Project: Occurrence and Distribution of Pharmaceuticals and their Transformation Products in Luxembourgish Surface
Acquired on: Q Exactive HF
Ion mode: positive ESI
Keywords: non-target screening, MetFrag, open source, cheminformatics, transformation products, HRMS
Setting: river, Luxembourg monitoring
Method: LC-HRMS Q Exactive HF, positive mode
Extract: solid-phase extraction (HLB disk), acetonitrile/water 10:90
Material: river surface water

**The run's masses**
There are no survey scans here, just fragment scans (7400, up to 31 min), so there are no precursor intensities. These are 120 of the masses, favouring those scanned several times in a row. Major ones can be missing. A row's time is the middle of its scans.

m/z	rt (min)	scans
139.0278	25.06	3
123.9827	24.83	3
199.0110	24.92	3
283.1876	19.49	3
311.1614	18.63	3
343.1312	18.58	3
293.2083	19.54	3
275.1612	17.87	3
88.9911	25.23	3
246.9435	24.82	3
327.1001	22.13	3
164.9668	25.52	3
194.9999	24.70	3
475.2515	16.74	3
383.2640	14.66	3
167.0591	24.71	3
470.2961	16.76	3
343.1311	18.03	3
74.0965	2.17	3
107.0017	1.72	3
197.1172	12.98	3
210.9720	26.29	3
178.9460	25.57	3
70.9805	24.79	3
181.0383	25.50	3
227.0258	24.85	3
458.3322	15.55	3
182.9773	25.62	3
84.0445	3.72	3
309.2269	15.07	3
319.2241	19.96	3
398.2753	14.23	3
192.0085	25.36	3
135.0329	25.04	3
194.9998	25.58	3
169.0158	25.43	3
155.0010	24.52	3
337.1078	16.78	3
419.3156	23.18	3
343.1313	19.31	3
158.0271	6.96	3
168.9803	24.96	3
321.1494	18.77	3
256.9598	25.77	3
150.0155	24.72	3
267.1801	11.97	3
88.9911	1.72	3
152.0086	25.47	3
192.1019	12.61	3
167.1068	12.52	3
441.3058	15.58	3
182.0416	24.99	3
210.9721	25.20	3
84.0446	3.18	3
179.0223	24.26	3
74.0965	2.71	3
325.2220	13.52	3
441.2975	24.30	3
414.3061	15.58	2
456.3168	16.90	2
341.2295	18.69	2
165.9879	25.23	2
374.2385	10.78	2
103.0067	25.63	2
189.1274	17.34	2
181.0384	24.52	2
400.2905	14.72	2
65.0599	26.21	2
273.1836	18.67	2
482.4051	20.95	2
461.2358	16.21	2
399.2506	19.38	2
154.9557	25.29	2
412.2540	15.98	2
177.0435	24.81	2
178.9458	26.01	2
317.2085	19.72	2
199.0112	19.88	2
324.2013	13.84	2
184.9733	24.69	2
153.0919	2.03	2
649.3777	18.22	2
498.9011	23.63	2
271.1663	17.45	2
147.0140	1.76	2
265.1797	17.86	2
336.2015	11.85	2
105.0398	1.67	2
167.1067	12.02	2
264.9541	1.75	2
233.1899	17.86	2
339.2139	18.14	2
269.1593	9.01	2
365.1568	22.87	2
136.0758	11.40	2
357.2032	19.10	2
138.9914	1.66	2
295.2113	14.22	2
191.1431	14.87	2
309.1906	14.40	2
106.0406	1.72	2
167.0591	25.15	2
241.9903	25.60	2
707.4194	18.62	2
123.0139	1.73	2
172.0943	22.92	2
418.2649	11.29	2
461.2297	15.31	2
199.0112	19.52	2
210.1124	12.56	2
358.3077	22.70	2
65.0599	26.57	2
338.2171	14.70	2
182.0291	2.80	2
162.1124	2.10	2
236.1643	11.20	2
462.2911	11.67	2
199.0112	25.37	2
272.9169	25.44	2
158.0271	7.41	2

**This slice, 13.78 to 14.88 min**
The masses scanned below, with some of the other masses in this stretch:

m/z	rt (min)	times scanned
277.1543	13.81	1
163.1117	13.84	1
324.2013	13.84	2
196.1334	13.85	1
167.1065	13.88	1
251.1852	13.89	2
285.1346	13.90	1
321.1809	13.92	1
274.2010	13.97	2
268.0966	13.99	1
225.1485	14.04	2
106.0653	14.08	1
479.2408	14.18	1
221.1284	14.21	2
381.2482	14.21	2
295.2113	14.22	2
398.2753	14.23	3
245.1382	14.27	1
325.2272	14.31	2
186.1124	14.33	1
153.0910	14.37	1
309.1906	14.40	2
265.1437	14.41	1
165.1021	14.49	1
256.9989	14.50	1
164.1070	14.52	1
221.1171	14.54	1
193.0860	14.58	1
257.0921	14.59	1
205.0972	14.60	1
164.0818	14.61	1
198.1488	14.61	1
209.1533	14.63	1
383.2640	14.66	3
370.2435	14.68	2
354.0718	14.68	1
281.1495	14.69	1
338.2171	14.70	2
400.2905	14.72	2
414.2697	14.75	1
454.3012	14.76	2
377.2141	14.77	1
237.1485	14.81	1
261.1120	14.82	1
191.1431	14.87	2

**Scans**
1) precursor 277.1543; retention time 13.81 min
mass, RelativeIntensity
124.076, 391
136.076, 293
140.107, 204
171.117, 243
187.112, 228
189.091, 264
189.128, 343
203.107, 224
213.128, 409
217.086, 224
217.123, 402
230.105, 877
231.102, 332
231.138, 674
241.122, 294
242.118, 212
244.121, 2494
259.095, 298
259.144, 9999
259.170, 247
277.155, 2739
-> C15H21N2O3+; most likely C15H20N2O3 as [M+H]+. No structure assigned. Estimated probability 0.85.

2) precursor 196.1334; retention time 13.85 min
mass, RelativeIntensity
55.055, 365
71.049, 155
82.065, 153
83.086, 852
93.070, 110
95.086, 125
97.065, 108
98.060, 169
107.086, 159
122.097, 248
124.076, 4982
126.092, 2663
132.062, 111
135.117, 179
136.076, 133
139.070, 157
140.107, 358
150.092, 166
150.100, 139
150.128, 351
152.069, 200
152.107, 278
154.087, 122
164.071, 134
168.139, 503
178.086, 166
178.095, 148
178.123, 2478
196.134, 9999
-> Assigned ions: 178.123 C11H16NO+, 126.092 C7H12NO+, 124.076 C7H10NO+. The ion is C11H18NO2+. Estimated probability 0.99.

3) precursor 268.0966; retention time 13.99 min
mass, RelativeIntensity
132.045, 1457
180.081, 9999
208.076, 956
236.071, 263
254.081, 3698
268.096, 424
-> Assigned ions: 254.081 C15H12NO3+, 208.076 C14H10NO+, 180.081 C13H10N+, 132.045 C8H6NO+. The ion is C16H14NO3+. Estimated probability 0.98.

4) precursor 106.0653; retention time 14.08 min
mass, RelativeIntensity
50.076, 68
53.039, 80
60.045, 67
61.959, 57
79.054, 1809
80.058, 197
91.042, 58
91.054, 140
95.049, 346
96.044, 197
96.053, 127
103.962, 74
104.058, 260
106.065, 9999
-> The ion is C7H8N+. Estimated probability 0.99.

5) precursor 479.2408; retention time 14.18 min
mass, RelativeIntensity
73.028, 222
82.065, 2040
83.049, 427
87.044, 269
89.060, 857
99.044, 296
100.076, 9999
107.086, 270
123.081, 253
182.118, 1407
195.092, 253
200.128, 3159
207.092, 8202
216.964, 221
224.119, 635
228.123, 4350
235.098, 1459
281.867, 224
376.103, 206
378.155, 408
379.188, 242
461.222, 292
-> Fragment formulas: 207.092 C14H11N2+, 100.076 C5H10NO+. C25H31N6O4+; most likely C25H30N6O4 as [M+H]+. No structure assigned. Estimated probability 0.95.

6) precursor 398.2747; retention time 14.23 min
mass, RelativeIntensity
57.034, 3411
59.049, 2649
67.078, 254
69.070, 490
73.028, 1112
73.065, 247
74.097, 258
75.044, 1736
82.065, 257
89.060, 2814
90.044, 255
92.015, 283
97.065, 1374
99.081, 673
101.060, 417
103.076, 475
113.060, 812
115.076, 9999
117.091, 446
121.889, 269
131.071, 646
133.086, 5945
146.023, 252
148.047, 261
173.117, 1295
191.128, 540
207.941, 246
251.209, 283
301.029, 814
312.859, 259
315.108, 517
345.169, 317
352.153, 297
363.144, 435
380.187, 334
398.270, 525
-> Assigned product ions: 133.086 C6H13O3+, 115.076 C6H11O2+, 89.060 C4H9O2+, 57.034 C3H5O+. C18H40NO8+; most likely C18H36O8 as [M+NH4]+. No structure assigned. Estimated probability 0.81.

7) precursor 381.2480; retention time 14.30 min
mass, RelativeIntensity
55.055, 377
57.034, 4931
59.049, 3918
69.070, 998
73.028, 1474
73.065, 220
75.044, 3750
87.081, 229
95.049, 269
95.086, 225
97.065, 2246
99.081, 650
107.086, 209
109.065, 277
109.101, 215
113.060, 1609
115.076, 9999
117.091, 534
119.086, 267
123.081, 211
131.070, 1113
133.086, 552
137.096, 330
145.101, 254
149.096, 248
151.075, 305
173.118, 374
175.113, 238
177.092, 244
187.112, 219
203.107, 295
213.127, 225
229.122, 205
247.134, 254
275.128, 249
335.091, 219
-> Appears at about the same time as scan 6, and together they fit one molecule, C18H36O8, as [M+NH4]+ there and [M+H]+ here. So this ion is probably C18H37O8+.

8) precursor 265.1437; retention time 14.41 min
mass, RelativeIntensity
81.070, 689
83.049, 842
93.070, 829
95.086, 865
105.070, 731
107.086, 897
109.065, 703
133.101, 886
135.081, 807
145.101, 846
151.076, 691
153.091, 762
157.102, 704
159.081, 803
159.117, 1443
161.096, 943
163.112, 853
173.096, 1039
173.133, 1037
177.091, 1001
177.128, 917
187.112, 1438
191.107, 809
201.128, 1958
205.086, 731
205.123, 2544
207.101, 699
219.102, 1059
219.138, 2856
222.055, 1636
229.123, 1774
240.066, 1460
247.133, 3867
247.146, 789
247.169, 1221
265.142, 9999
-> Peaks explained: 247.133 C15H19O3+, 229.123 C15H17O2+, 219.138 C14H19O2+, 205.123 C13H17O2+, 201.128 C14H17O+, 159.117 C12H15+. The ion is C15H21O4+. Estimated probability 1.00.

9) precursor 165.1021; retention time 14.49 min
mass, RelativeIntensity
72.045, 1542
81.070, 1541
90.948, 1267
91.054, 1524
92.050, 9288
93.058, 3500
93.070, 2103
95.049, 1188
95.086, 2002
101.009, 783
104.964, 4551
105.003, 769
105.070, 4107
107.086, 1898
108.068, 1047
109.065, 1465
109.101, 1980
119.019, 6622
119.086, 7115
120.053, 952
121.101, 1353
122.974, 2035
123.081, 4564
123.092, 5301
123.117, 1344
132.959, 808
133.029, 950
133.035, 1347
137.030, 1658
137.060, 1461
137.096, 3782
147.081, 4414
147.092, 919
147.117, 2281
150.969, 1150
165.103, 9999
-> Assigned ions: 123.092 C7H11N2+, 92.050 C6H6N+. C9H13N2O+; most likely C9H12N2O as [M+H]+. No structure assigned. Estimated probability 0.98.

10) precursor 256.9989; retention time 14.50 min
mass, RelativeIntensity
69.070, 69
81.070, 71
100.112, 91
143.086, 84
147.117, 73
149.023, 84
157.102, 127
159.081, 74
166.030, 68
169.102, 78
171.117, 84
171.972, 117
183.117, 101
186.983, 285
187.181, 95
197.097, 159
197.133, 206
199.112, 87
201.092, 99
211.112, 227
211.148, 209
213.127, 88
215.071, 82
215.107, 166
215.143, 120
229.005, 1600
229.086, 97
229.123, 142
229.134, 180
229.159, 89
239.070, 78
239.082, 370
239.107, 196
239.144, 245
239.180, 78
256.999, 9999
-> Tentatively 3-amino-6-(2,3-dichlorophenyl)-4H-1,2,4-triazin-5-one, Nc1nnc(-c2cccc(Cl)c2Cl)c(=O)[nH]1 or a related isomer (C9H6Cl2N4O, [M+H]+). Estimated probability 0.50. Likely class: Benzene and substituted derivatives.
Ranked candidates for C9H6Cl2N4O [M+H]+: 0.35 3-amino-6-(2,3-dichlorophenyl)-4H-1,2,4-triazin-5-one, Nc1nnc(-c2cccc(Cl)c2Cl)c(=O)[nH]1 | 0.65 something else

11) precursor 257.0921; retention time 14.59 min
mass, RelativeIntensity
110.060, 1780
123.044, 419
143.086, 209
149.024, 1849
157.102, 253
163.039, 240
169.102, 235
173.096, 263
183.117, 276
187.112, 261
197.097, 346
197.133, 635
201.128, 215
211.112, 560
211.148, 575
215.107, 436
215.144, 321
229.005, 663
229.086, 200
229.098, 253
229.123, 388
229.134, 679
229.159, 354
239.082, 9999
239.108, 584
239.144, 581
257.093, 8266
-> C14H13N2O3+; most likely C14H12N2O3 as [M+H]+. No structure assigned. Estimated probability 0.95.

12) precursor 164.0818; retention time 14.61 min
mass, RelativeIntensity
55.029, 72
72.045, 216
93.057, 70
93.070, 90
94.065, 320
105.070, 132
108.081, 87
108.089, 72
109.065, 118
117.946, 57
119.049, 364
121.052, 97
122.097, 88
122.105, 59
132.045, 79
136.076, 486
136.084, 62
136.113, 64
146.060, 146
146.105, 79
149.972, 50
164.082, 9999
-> C8H10N3O+; most likely C8H9N3O as [M+H]+. No structure assigned.

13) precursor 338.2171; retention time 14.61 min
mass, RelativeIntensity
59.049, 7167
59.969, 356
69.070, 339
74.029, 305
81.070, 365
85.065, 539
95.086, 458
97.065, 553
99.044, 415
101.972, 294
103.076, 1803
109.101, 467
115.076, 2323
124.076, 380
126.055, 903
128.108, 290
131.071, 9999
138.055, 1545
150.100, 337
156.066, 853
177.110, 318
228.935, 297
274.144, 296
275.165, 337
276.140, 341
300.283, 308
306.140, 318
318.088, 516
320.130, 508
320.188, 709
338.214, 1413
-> Best ion formula, uncertain: C15H32NO7+. Estimated probability 0.75.

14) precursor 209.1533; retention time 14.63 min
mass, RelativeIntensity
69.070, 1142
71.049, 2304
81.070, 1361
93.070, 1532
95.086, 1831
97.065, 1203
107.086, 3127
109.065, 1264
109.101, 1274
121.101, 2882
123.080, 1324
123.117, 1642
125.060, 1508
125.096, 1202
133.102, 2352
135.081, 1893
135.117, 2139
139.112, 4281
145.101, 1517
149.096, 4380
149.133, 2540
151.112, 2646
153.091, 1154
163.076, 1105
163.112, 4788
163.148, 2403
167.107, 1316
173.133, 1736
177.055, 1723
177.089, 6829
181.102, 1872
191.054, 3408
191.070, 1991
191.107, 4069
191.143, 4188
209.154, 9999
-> Assigned ions: 163.112 C11H15O+, 149.096 C10H13O+, 139.112 C9H15O+. C13H21O2+; most likely C13H20O2 as [M+H]+. No structure assigned. Estimated probability 0.74.

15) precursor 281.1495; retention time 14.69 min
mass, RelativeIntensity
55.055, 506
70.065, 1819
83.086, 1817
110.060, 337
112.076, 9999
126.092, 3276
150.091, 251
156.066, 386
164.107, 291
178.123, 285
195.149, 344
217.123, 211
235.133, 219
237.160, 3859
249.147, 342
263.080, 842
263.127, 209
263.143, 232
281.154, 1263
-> Best ion formula, uncertain: C14H21N2O4+. Estimated probability 0.68.

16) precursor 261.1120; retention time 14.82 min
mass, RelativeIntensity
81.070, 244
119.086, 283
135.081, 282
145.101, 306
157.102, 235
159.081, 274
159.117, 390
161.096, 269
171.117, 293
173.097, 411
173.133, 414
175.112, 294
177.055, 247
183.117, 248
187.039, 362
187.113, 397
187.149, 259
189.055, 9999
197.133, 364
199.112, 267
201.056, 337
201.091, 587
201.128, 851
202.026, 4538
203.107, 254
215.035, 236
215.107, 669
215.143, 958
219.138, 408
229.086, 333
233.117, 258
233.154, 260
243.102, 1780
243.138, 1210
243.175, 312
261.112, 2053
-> Assigned ions: 243.102 C15H15O3+, 215.107 C14H15O2+, 189.055 C11H9O3+. The ion is C15H17O4+. Estimated probability 1.00.

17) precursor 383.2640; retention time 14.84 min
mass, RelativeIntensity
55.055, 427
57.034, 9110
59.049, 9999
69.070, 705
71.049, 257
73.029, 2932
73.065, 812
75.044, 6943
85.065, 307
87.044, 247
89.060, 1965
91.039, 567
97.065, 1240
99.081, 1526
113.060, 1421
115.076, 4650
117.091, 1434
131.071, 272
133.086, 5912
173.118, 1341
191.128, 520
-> Assigned ions: 59.049 C3H7O+, 57.034 C3H5O+. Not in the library, but it fragments like PPG (7) (CC(O)COC(C)COC(C)COC(C)COC(C)COC(C)COC(C)CO) offset by -42.0470 = -C3H6. Likely C18H38O8, observed as [M+H]+. The scaffold is a hypothesis.

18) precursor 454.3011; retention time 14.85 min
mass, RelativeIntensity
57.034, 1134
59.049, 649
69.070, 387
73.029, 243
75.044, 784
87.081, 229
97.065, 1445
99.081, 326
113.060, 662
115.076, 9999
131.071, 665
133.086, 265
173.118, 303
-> Best ion formula, uncertain: C21H44NO9+. Estimated probability 0.51.

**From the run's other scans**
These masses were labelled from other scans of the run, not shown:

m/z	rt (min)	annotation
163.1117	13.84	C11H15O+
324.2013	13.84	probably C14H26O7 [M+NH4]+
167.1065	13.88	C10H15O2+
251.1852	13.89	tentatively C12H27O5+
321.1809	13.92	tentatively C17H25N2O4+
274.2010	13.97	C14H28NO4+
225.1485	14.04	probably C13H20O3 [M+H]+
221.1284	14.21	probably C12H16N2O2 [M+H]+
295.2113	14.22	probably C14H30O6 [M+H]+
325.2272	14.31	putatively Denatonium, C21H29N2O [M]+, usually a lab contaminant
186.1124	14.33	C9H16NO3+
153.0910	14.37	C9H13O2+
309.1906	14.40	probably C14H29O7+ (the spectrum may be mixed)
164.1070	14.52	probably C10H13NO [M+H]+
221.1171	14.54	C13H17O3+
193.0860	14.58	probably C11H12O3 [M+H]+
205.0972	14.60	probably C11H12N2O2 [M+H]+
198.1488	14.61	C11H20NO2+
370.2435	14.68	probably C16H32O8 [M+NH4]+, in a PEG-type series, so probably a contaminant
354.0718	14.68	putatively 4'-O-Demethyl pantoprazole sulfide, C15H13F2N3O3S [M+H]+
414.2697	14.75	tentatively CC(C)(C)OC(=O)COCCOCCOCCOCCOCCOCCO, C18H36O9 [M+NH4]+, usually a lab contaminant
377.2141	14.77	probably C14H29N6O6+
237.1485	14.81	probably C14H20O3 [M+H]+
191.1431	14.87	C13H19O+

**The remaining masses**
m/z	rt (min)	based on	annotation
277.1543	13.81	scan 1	probably C15H20N2O3 [M+H]+
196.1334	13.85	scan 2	C11H18NO2+
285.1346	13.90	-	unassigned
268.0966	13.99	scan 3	C16H14NO3+
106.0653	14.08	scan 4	C7H8N+
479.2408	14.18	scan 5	probably C25H30N6O4 [M+H]+
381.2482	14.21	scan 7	probably C18H36O8 [M+H]+
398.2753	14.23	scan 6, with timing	probably [M+NH4]+ of the molecule that gives 381.2482 (C18H36O8)
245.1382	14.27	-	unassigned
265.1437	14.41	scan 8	C15H21O4+
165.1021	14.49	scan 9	probably C9H12N2O [M+H]+
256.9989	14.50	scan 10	tentatively 3-amino-6-(2,3-dichlorophenyl)-4H-1,2,4-triazin-5-one or an isomer, C9H6Cl2N4O [M+H]+
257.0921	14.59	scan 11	probably C14H12N2O3 [M+H]+
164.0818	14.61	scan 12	probably C8H9N3O [M+H]+
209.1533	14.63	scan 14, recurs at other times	probably C13H20O2 [M+H]+ (perhaps background, or a peak's tail)
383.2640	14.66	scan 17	probably C18H38O8 [M+H]+
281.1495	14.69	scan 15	tentatively C14H21N2O4+
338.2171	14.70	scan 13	tentatively C15H32NO7+
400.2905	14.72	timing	probably [M+NH4]+ of the molecule that gives 383.2640 (C18H38O8)
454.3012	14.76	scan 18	tentatively C21H44NO9+
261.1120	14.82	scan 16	C15H17O4+

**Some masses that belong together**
- At 14.21 min, 2 masses probably come from one molecule, C18H36O8: 381.2482 [M+H]+ and 398.2753 [M+NH4]+.
- At 14.66 min, 2 masses probably come from one molecule, C18H38O8: 383.2640 [M+H]+ and 400.2905 [M+NH4]+.